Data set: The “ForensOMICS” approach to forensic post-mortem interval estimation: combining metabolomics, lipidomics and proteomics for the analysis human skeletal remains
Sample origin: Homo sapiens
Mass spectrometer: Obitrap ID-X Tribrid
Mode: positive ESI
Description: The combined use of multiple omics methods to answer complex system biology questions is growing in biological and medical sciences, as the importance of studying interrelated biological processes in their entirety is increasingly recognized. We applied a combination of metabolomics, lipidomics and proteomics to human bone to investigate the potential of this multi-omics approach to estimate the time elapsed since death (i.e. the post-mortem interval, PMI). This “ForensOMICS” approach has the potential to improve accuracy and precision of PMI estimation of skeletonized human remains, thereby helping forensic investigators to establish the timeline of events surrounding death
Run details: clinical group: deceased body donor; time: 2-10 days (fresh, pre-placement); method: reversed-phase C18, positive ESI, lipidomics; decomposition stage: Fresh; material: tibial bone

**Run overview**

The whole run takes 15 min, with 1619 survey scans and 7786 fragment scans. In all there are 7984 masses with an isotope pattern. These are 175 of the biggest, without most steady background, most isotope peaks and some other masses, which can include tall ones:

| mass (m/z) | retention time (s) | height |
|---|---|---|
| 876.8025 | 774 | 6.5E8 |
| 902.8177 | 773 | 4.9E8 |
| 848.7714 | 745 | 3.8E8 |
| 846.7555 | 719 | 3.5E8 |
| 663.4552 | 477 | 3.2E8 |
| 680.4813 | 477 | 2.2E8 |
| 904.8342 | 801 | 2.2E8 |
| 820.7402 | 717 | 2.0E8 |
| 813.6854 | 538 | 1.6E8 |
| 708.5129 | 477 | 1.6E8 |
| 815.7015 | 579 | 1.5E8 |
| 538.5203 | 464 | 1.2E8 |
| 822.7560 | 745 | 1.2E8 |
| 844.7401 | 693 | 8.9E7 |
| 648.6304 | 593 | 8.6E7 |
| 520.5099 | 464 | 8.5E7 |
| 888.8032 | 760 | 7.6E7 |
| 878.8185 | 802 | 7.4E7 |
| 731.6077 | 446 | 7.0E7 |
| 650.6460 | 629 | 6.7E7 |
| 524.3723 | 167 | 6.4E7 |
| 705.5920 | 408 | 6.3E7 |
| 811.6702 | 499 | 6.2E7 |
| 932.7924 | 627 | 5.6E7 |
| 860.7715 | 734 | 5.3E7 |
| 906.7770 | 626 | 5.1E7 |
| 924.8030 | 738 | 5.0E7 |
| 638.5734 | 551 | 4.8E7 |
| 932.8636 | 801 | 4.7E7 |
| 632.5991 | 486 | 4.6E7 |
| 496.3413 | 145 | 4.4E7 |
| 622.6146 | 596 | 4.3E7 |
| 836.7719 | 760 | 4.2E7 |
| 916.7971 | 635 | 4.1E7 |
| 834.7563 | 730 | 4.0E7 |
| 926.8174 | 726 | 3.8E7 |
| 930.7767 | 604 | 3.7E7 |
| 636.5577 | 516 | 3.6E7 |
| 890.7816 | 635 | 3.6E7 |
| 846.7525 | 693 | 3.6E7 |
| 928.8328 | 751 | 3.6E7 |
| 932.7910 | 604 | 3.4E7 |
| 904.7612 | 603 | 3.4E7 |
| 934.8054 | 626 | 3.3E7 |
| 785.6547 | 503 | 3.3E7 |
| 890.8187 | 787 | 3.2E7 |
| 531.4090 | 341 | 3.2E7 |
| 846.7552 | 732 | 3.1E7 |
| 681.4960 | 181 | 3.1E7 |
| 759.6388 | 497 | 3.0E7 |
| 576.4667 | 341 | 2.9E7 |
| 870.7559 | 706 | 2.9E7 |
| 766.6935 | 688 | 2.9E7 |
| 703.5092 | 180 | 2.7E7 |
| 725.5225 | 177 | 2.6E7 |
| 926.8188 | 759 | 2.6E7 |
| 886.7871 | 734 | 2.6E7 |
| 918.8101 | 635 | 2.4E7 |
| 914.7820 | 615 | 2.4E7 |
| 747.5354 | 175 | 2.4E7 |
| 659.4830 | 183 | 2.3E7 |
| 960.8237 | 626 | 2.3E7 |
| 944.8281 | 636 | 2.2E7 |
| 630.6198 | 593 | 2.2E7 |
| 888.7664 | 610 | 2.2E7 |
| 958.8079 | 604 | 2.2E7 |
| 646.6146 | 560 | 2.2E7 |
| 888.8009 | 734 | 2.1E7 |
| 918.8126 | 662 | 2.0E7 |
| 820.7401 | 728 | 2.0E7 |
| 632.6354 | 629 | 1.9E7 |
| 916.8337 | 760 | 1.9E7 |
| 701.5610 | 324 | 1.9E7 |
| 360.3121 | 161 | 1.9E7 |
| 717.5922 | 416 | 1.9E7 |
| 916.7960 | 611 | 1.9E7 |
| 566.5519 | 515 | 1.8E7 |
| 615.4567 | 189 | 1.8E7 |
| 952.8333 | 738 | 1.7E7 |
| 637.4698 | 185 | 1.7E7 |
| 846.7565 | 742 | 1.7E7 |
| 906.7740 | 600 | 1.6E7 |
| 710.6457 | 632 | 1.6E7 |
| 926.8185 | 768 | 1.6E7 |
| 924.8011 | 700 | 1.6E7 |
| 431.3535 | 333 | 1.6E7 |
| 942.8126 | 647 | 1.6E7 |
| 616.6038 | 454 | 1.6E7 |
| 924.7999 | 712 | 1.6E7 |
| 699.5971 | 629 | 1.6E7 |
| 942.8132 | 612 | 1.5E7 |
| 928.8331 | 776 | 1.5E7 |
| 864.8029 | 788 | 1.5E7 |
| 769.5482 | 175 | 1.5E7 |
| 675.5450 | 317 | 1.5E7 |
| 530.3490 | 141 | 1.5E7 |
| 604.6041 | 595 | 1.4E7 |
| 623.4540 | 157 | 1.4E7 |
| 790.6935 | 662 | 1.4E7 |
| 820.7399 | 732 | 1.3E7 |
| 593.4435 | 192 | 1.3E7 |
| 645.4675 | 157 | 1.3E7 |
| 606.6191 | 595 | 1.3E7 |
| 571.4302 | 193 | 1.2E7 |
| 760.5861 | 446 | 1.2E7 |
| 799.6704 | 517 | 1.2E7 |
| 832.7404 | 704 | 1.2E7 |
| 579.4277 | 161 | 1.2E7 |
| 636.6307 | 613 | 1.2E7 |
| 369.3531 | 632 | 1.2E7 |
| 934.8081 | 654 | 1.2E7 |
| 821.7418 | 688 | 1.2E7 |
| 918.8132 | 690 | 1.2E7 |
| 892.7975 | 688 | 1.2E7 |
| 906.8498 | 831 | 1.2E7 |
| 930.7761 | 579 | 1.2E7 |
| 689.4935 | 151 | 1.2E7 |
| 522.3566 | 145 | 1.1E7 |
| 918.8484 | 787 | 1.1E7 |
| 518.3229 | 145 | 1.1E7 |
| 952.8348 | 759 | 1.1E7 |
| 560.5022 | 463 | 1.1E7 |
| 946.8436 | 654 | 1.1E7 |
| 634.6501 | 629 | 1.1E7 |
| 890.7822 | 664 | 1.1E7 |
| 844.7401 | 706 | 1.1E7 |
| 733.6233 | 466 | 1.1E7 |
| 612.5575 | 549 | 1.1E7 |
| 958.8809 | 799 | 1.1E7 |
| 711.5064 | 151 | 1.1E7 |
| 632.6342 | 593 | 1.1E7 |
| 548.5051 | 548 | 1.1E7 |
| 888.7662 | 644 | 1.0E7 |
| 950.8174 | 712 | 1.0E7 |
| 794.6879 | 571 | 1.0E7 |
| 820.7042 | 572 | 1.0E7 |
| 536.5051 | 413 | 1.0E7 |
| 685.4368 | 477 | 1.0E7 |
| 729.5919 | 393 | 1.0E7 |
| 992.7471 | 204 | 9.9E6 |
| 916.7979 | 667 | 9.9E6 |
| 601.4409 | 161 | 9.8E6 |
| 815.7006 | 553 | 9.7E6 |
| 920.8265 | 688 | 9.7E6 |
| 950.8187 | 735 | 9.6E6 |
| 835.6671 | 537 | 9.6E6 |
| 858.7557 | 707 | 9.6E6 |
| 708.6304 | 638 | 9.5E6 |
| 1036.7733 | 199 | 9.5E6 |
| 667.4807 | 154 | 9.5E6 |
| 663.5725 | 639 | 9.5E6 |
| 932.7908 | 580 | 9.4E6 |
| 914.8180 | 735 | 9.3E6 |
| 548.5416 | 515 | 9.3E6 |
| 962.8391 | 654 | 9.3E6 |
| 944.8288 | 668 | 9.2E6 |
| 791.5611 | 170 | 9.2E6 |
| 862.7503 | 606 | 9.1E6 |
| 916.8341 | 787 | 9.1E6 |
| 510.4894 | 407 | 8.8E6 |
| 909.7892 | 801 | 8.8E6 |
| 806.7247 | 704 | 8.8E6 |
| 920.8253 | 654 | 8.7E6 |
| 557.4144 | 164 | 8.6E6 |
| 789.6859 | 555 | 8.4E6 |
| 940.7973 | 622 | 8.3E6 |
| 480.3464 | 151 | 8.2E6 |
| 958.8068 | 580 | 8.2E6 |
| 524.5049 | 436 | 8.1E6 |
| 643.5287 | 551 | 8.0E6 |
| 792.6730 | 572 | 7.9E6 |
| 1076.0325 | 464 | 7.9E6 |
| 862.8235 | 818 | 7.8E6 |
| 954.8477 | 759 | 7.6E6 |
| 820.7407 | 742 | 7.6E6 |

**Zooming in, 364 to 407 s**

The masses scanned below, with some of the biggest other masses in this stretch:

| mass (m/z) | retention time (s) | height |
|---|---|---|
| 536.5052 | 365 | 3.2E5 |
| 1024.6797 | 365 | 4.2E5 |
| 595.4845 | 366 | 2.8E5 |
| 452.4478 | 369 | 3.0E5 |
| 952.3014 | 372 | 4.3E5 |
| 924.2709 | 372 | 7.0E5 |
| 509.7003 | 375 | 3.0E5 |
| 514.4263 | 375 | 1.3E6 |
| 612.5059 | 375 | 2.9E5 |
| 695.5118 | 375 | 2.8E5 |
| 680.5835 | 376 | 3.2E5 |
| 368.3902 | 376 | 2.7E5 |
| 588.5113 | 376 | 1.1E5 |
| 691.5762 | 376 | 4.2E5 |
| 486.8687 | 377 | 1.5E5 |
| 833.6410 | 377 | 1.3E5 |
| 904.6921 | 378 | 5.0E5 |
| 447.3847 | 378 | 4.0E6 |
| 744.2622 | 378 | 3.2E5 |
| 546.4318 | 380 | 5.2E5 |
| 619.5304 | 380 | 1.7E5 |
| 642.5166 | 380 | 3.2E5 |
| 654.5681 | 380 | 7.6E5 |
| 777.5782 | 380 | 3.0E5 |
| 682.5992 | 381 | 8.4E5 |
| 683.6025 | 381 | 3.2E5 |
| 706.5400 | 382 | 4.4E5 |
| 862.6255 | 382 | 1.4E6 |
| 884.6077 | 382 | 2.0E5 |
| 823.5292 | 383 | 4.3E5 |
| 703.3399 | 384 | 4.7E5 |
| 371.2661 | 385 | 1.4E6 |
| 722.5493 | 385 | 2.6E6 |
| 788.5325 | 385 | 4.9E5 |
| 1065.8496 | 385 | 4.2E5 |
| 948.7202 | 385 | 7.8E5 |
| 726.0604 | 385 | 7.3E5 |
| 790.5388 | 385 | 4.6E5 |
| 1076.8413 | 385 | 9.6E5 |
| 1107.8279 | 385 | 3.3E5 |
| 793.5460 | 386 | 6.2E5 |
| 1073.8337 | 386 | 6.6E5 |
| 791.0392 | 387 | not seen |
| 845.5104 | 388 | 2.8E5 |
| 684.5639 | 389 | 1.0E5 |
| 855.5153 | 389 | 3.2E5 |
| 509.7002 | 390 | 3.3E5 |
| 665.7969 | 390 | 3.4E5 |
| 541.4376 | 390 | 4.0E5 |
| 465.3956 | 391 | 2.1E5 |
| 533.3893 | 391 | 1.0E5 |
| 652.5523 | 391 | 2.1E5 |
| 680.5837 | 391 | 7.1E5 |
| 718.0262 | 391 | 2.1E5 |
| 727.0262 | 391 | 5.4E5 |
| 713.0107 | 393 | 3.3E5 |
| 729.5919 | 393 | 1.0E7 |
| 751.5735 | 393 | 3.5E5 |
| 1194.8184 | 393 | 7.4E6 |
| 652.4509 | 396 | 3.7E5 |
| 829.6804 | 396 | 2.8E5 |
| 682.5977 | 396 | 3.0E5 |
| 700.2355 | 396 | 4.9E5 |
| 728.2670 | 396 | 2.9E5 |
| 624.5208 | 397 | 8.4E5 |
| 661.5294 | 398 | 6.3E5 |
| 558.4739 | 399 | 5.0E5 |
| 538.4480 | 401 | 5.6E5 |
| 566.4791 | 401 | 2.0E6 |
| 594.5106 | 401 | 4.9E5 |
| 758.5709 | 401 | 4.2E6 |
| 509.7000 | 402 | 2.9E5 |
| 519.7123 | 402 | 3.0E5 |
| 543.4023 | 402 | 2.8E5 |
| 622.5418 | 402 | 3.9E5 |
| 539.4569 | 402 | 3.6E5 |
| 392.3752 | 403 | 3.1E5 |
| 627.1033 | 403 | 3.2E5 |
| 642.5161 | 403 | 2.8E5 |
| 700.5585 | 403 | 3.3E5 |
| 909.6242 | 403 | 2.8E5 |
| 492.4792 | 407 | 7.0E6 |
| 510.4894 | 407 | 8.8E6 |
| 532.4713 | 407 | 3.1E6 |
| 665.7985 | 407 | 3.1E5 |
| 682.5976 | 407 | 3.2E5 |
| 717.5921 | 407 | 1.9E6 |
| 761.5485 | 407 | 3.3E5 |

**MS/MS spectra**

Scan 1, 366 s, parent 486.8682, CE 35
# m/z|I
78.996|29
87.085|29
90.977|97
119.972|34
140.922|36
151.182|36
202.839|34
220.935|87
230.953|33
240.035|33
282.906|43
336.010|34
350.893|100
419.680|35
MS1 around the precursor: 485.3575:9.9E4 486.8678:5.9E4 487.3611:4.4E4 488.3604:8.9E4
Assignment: Likely inorganic or metal-containing ion.

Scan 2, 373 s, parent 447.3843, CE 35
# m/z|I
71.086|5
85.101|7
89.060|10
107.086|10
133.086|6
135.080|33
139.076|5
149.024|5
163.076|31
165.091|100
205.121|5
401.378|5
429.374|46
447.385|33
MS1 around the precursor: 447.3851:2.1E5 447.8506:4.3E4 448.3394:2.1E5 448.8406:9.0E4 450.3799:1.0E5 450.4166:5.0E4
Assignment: Likely formula C29H50O3 ([M+H]+, ion C29H51O3+).
Ranked candidates for C29H50O3 [M+H]+:
  Tocopherylquinone, CC1=C(C)C(=O)C(CCC(C)(O)CCCC(C)CCCC(C)CCCC(C)C)=C(C)C1=O (50%)
  CC1=C(C)C(=O)C2(CCC(C)CCCC(C)CCCC(C)CCCC(C)C)OC2(C)C1=O (6%)
  CC1=C(C)C2=C(CCC(C)(CCCC(C)CCCC(C)CCCC(C)C)O2)C(C)(O)C1=O (6%)
  Cc1c(O)c(C)c2c(c1CO)OC(C)(CCCC(C)CCCC(C)CCCC(C)C)CC2 (5%)
  CC1=C(C)C(C)(O)C(=O)C2=C1OC(C)(CCCC(C)CCCC(C)CCCC(C)C)CC2 (4%)
  other (29%)
Annotated peaks:
  71.086 C5H11+
  85.101 C6H13+
  107.086 C8H11+
  135.080 C9H11O+
  139.076 C8H11O2+
  163.076 C10H11O2+
  165.091 C10H13O2+
  205.121 C13H17O2+
  401.378 C28H49O+
  429.374 C29H49O2+
  447.385 C29H51O3+ (precursor)

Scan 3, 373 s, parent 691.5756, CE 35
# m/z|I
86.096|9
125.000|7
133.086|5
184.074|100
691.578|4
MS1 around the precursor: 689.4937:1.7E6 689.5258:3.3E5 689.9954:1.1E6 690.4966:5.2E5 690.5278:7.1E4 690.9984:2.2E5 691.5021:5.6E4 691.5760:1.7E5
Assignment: Likely formula C38H79N2O6P ([M+H]+, ion C38H80N2O6P+). Class: Sphingolipids.
Annotated peaks:
  86.096 C5H12N+
  125.000 C2H6O4P+
  184.074 C5H15NO4P+
  691.578 C38H80N2O6P+ (precursor)

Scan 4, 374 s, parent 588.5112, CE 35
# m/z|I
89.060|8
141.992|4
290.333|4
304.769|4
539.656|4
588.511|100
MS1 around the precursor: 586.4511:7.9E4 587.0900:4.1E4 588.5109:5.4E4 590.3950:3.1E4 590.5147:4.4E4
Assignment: Ion formula C36H66N3O3+; adduct and structure open. A better scan would help confirm this.

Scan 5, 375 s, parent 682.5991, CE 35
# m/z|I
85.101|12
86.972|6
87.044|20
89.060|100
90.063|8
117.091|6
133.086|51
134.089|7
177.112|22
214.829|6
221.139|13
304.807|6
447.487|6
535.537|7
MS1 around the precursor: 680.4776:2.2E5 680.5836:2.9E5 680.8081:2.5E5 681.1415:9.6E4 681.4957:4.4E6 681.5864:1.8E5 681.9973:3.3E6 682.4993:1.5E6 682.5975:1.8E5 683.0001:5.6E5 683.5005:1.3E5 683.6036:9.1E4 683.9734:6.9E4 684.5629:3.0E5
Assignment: Best ion formula, uncertain: C41H80NO6+. The spectrum may be mixed.
Annotated peaks:
  85.101 C6H13+
  87.044 C4H7O2+
  117.091 C6H13O2+

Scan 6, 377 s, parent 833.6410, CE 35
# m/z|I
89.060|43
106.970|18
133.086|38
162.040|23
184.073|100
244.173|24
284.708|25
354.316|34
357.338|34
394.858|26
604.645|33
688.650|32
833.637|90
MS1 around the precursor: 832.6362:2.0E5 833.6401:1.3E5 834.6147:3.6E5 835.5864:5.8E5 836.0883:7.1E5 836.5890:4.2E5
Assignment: Low-mass fragments fit 89.060 C4H9O2+.

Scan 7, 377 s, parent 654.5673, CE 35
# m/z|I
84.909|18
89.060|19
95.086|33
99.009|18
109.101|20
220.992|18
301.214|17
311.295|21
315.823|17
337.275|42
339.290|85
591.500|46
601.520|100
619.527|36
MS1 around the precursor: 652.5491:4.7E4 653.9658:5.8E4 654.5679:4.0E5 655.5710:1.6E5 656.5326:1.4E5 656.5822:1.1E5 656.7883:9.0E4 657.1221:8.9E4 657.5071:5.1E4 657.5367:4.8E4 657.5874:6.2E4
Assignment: Ion formula C39H76NO6+; adduct and structure open.
Annotated peaks:
  95.086 C7H11+
  109.101 C8H13+
  311.295 C20H39O2+
  337.275 C24H35N+•
  339.290 C21H39O3+
  591.500 C37H67O5+
  601.520 C39H69O4+

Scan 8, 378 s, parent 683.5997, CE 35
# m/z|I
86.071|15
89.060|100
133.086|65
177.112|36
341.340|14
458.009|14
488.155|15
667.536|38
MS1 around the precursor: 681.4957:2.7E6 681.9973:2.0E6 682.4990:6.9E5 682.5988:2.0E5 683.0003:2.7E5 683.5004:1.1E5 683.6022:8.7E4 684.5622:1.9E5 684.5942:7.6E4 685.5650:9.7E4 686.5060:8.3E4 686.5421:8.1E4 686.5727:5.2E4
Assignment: Best ion formula, uncertain: C41H80NO6+. What was isolated is the M+1 isotope of that ion. The spectrum may be mixed.

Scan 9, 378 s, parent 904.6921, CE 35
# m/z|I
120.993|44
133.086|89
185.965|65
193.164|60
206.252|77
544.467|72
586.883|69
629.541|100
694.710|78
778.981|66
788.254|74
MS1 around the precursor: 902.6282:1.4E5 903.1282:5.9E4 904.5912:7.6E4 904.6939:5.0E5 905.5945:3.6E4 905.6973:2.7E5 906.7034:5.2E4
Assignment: Best ion formula, uncertain: C46H98NO15+. A better scan would help confirm this.

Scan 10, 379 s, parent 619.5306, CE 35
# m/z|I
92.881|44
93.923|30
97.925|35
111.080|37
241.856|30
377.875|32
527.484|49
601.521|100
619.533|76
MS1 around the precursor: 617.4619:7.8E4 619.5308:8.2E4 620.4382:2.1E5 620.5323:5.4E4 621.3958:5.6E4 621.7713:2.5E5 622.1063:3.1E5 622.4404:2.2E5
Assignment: Best ion formula, uncertain: C39H71O5+.
Annotated peaks:
  111.080 C7H11O+
  527.484 C36H63O2+
  601.521 C39H69O4+
  619.533 C39H71O5+ (precursor)

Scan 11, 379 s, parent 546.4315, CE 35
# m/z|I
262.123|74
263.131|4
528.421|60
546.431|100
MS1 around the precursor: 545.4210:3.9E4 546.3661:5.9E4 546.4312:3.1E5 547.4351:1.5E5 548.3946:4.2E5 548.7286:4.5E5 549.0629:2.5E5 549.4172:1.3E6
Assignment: Precursor ion composition C37H56NO2+; no structure assigned.
Annotated peaks:
  262.123 C18H16NO+
  528.421 C37H54NO+
  546.431 C37H56NO2+ (precursor)

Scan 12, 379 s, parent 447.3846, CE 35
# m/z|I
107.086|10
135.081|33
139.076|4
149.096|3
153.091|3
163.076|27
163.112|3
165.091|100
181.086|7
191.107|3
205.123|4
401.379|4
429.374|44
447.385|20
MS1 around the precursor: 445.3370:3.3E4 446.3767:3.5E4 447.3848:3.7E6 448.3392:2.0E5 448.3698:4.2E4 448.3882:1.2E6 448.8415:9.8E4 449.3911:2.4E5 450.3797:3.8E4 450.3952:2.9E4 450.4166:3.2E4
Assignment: Tentatively Tocopherylquinone, CC1=C(C)C(=O)C(CCC(C)(O)CCCC(C)CCCC(C)CCCC(C)C)=C(C)C1=O or a related isomer (C29H50O3, [M+H]+).
Annotated peaks:
  107.086 C8H11+
  135.081 C9H11O+
  139.076 C8H11O2+
  163.076 C10H11O2+
  165.091 C10H13O2+
  181.086 C10H13O3+
  205.123 C13H17O2+
  401.379 C28H49O+
  429.374 C29H49O2+
  447.385 C29H51O3+ (precursor)

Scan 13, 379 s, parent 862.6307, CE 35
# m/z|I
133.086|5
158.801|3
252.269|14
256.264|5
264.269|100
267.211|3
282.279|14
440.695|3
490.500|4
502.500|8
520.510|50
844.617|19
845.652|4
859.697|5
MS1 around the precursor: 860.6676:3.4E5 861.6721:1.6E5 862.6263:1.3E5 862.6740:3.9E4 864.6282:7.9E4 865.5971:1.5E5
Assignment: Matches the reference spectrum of Hex2Cer 18:1;O2/16:0: C46H87NO13, ion [M+H]+.
Annotated peaks:
  252.269 C17H34N+
  256.264 C16H34NO+
  264.269 C18H34N+
  282.279 C18H36NO+
  502.500 C34H64NO+
  520.510 C34H66NO2+
  844.617 C46H86NO12+

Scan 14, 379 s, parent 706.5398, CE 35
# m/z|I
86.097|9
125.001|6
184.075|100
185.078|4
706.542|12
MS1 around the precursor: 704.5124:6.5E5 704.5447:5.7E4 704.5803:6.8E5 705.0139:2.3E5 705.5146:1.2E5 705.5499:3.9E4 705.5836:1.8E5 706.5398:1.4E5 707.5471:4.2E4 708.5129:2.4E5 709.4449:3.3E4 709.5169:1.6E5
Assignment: Fragments are those of a phosphatidylcholine. Mass fits PC 30:0, C38H76NO8P, as [M+H]+.
Annotated peaks:
  86.097 C5H12N+
  125.001 C2H6O4P+
  184.075 C12H10NO+
  706.542 C38H77NO8P+ (precursor)

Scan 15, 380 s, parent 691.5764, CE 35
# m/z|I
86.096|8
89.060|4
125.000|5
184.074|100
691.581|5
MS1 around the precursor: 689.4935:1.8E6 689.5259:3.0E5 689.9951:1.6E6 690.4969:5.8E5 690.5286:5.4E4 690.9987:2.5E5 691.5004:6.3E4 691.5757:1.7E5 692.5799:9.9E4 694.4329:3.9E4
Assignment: Likely formula C38H79N2O6P ([M+H]+, ion C38H80N2O6P+).
Annotated peaks:
  86.096 C5H12N+
  125.000 C2H6O4P+
  184.074 C5H15NO4P+
  691.581 C38H80N2O6P+ (precursor)

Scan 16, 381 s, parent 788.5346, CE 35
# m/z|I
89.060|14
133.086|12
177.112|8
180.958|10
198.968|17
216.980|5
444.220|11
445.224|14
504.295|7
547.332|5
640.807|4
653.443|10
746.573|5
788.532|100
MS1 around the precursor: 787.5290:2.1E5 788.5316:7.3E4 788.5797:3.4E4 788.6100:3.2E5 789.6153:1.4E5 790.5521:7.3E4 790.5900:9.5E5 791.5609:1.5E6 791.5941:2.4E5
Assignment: Low-mass fragments fit 89.060 C4H9O2+. The spectrum may be mixed.

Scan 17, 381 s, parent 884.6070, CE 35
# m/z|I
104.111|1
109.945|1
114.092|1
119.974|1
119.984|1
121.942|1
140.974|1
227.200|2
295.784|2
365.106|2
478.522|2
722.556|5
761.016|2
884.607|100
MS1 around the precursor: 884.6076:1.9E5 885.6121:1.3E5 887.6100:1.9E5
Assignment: Comes out with scan 13, and the two masses fit one molecule, C46H87NO13, as [M+H]+ there and [M+Na]+ here. The ion is then C46H87NNaO13+.
Annotated peaks:
  114.092 C6H12NO+
  227.200 C14H27O2+
  365.106 C12H22NaO11+
  884.607 C46H87NNaO13+ (precursor)

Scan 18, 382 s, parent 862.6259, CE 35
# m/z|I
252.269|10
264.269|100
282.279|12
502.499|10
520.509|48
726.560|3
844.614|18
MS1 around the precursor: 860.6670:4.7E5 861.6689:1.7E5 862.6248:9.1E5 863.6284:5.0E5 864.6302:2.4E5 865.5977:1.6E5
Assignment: [M+H]+ of Hex2Cer 18:1;O2/16:0, C46H87NO13; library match, given at the level the spectrum supports.
Annotated peaks:
  252.269 C17H34N+
  264.269 C18H34N+
  282.279 C18H36NO+
  502.499 C34H64NO+
  520.509 C34H66NO2+
  844.614 C46H86NO12+

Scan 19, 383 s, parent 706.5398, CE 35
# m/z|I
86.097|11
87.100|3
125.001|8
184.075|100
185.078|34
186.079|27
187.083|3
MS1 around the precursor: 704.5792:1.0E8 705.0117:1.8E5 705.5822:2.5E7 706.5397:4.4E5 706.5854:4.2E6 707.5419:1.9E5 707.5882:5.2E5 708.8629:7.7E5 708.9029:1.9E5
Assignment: Likely formula C38H76NO8P ([M+H]+, ion C38H77NO8P+). A better scan would help confirm this. The spectrum may be mixed.
Annotated peaks:
  86.097 C5H12N+
  125.001 C2H6O4P+
  184.075 C12H10NO+

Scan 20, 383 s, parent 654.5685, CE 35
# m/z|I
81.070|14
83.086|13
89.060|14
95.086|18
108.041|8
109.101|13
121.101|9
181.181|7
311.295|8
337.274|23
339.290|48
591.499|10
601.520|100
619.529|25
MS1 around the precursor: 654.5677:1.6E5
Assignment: Likely formula C39H72O6 ([M+NH4]+, ion C39H76NO6+).
Annotated peaks:
  81.070 C6H9+
  83.086 C6H11+
  95.086 C7H11+
  109.101 C8H13+
  121.101 C9H13+
  311.295 C20H39O2+
  337.274 C21H37O3+
  339.290 C21H39O3+
  591.499 C37H67O5+
  601.520 C39H69O4+
  619.529 C39H71O5+

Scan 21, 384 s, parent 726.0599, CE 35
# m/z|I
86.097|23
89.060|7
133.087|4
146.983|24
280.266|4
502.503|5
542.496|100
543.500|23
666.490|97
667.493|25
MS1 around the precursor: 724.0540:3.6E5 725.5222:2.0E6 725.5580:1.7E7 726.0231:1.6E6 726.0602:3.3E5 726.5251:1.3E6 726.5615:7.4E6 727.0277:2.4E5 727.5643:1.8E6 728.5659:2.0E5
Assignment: Low-mass fragments fit 89.060 C4H9O2+, 86.097 C5H12N+. The spectrum may be mixed.

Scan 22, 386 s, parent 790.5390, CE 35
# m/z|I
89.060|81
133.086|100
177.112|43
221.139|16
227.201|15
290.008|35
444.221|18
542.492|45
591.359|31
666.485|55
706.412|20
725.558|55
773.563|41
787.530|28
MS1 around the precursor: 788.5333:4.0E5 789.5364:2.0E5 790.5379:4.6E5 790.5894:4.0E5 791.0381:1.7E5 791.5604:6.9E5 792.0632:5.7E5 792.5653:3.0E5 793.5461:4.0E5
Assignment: Best ion formula, uncertain: C45H77NO8P+. The spectrum may be mixed.
Annotated peaks:
  227.201 C14H27O2+
  542.492 C36H64NO2+
  666.485 C38H69NO6P+

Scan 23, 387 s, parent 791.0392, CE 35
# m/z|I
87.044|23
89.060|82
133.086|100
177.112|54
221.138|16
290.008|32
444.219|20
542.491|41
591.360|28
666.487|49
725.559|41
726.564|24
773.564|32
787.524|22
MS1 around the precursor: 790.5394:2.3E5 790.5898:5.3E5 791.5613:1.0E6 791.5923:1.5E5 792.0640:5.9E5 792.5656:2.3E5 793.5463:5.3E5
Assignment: Low-mass fragments fit 89.060 C4H9O2+, 87.044 C4H7O2+.

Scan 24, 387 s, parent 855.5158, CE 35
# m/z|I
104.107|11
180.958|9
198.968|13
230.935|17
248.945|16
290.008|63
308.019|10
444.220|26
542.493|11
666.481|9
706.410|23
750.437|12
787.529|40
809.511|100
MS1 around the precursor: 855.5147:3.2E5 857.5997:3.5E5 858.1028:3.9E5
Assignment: Neutral losses: CH2O2 to 809.511. Low-mass fragments fit 104.107 C5H14NO+.

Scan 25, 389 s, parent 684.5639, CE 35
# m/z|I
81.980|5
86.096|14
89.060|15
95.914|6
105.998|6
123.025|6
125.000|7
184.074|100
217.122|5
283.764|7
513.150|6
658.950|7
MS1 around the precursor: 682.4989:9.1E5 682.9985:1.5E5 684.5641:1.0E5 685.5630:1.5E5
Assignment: Low-mass fragments fit 89.060 C4H9O2+, 86.096 C5H12N+.

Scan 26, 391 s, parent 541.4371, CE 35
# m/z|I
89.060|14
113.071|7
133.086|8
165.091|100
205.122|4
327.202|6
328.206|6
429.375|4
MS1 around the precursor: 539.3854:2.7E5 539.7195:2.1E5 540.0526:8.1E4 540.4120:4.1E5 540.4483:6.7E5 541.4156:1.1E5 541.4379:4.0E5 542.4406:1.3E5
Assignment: Formula candidates: C34H57N2O3+ 0.59. If right, neutral C34H56N2O3, [M+H]+. If C34H57N2O3+: fragment formulas: 429.375 C29H49O2+, 165.091 C10H13O2+, 113.071 C5H9N2O+.

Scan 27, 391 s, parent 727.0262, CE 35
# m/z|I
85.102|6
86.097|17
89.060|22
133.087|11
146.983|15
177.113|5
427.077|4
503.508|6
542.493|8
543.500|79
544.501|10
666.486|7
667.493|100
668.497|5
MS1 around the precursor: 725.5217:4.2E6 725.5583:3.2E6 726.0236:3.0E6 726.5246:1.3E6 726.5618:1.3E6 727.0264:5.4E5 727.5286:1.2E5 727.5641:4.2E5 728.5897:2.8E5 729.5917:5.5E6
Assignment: Low-mass fragments fit 89.060 C4H9O2+, 86.097 C5H12N+, 85.102 C6H13+. The spectrum may be mixed.

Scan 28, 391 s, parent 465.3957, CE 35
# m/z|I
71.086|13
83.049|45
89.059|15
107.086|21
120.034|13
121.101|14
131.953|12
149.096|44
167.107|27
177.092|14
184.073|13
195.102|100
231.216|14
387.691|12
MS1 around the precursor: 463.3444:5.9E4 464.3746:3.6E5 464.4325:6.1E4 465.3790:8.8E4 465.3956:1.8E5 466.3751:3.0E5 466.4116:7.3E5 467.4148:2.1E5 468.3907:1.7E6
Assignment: Best ion formula, uncertain: C29H53O4+.
Annotated peaks:
  71.086 C5H11+
  83.049 C5H7O+
  107.086 C8H11+
  121.101 C9H13+
  149.096 C10H13O+
  167.107 C10H15O2+
  177.092 C11H13O2+
  195.102 C11H15O3+

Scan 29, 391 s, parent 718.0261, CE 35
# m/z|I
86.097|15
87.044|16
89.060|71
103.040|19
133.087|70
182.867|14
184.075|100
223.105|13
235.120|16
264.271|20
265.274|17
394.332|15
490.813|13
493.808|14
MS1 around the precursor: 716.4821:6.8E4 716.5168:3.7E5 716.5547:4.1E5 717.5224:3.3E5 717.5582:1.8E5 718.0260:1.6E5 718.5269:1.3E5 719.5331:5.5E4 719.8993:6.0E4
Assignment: Low-mass fragments fit 89.060 C4H9O2+, 87.044 C4H7O2+, 86.097 C5H12N+. The spectrum may be mixed.

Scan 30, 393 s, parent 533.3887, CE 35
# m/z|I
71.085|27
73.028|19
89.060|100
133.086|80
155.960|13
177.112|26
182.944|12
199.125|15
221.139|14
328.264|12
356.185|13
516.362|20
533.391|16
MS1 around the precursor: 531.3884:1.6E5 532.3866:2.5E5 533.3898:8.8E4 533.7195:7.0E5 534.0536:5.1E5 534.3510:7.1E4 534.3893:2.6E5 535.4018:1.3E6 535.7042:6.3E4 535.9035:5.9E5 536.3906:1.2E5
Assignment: Low-mass fragments fit 89.060 C4H9O2+, 73.028 C3H5O2+, 71.085 C5H11+. The spectrum may be mixed.

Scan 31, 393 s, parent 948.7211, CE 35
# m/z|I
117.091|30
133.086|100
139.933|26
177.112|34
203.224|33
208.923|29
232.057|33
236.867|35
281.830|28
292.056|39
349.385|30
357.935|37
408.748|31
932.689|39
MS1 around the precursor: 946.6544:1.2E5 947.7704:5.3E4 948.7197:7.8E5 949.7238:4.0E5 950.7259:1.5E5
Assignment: Low-mass fragments fit 117.091 C6H13O2+.

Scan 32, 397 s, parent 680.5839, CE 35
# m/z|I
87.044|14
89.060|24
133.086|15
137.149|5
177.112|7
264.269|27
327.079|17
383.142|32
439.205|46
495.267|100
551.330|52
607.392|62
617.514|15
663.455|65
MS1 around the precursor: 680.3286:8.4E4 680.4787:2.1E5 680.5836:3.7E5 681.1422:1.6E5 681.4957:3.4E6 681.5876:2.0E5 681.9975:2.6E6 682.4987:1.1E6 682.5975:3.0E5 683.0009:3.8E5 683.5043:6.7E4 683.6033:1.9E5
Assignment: Best ion formula, uncertain: C41H78NO6+. Some main peaks are unassigned, so the spectrum may be mixed. The spectrum may be mixed.

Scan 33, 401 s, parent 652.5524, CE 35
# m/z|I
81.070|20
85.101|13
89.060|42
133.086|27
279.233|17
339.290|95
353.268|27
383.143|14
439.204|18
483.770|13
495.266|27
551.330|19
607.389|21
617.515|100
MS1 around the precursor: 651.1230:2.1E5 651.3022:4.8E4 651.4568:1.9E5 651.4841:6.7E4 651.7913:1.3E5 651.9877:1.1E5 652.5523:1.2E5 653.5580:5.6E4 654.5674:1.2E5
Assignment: Best ion formula, uncertain: C39H74NO6+.
Annotated peaks:
  81.070 C6H9+
  85.101 C6H13+
  279.233 C18H31O2+
  339.290 C21H39O3+
  353.268 C21H37O4+
  617.515 C39H69O5+

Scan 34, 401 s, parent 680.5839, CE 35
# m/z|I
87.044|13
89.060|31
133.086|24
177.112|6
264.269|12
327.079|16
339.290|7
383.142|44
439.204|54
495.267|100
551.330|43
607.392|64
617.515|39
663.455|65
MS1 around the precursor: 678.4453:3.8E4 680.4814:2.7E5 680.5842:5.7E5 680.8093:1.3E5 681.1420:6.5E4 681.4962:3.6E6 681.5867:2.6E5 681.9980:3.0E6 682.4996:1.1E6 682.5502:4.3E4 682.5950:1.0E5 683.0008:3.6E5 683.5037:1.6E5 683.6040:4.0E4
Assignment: Best ion formula, uncertain: C41H78NO6+. Some main peaks are unassigned, so the spectrum may be mixed.

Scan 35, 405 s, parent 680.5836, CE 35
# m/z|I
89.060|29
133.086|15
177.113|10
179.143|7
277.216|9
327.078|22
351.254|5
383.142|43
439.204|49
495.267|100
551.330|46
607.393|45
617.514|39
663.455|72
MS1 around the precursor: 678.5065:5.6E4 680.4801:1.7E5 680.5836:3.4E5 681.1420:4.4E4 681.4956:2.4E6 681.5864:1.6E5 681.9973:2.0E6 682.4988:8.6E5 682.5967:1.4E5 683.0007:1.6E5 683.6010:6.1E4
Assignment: Best ion formula, uncertain: C41H78NO6+. Some main peaks are unassigned, so the spectrum may be mixed.

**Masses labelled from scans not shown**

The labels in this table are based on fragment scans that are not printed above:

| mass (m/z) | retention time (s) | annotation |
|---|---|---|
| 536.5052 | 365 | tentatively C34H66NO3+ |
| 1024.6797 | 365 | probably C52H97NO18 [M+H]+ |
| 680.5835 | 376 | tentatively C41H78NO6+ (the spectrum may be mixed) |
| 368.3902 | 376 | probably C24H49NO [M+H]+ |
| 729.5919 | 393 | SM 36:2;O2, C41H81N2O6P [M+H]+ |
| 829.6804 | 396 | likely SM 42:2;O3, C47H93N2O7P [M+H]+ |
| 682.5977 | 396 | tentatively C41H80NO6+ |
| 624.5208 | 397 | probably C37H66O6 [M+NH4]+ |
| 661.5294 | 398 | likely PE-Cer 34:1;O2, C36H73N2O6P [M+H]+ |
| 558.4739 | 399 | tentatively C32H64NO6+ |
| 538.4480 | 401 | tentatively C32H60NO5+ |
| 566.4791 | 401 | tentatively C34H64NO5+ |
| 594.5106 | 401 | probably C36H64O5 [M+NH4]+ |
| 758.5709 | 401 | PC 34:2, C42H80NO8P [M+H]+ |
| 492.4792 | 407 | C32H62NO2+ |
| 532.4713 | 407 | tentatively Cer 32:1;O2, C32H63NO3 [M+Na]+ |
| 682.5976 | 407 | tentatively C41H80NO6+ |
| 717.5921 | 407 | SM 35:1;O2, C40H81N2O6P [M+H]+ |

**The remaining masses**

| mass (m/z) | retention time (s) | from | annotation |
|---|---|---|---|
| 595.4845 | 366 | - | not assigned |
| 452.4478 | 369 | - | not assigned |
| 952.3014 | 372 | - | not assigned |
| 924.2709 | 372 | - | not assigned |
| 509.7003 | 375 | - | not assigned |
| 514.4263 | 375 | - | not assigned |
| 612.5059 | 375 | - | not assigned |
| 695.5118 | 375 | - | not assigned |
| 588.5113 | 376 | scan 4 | probably C36H66N3O3+ |
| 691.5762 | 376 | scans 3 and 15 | probably C38H79N2O6P [M+H]+ |
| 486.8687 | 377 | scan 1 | probably an inorganic or metal-containing ion |
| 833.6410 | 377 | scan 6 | not assigned |
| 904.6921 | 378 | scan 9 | tentatively C46H98NO15+ |
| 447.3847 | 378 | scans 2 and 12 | tentatively Tocopherylquinone or an isomer, C29H50O3 [M+H]+ |
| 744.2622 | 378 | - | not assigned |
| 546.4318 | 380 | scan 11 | C37H56NO2+ |
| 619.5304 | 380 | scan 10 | tentatively C39H71O5+ |
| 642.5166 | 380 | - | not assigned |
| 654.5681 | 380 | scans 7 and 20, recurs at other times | probably C39H72O6 [M+NH4]+ (perhaps background, or a peak's tail) |
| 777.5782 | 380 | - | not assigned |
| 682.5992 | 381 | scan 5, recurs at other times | tentatively C41H80NO6+ (the spectrum may be mixed) (perhaps background, or a peak's tail) |
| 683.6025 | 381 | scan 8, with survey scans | probably an isotope peak of 682.5992 |
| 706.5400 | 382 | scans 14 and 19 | PC 30:0, C38H76NO8P [M+H]+ |
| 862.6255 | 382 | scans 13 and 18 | putatively Hex2Cer 18:1;O2/16:0, C46H87NO13 [M+H]+ |
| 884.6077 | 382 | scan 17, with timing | probably [M+Na]+ of the molecule that gives 862.6255 (putatively Hex2Cer 18:1;O2/16:0) |
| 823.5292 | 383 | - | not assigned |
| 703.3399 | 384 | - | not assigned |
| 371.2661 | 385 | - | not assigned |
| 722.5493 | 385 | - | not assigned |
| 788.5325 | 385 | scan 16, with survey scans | probably an isotope peak of 787.5285 |
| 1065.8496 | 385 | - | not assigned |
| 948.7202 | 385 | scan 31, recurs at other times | not assigned (perhaps background, or a peak's tail) |
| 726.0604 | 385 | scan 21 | not assigned |
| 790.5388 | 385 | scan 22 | tentatively C45H77NO8P+ (the spectrum may be mixed) |
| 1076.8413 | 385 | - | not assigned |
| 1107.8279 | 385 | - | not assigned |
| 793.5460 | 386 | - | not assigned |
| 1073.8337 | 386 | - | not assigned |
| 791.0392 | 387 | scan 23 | not assigned |
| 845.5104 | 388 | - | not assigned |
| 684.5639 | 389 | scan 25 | not assigned |
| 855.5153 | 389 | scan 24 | not assigned |
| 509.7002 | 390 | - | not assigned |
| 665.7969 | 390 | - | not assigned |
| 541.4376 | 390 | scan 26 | not assigned |
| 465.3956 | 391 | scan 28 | tentatively C29H53O4+ |
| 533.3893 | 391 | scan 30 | not assigned |
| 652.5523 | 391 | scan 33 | tentatively C39H74NO6+ |
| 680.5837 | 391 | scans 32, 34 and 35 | tentatively C41H78NO6+ (the spectrum may be mixed) |
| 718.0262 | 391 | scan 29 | not assigned |
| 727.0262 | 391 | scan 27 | not assigned |
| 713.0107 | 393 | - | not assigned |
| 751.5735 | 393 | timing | probably [M+Na]+ of the molecule that gives 729.5919 (SM 36:2;O2) |
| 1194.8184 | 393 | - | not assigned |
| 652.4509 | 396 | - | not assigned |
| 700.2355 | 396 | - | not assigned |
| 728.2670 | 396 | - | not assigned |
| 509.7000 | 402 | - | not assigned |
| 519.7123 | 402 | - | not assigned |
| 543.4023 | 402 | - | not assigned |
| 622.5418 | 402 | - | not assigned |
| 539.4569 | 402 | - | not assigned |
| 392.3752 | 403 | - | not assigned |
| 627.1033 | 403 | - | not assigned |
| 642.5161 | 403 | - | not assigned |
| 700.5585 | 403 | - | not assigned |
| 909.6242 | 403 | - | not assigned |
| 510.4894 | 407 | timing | probably [M+H]+ of the molecule that gives 532.4713 (tentatively Cer 32:1;O2) |
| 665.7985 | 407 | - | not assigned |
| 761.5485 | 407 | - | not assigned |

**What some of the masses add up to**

- At 382 s, 2 masses probably come from one molecule, putatively Hex2Cer 18:1;O2/16:0 (C46H87NO13): 862.6255 [M+H]+ and 884.6077 [M+Na]+.
- At 393 s, 2 masses probably come from one molecule, SM 36:2;O2 (C41H81N2O6P): 729.5919 [M+H]+ and 751.5735 [M+Na]+.
- At 407 s, 2 masses probably come from one molecule, tentatively Cer 32:1;O2 (C32H63NO3): 532.4713 [M+Na]+ and 510.4894 [M+H]+.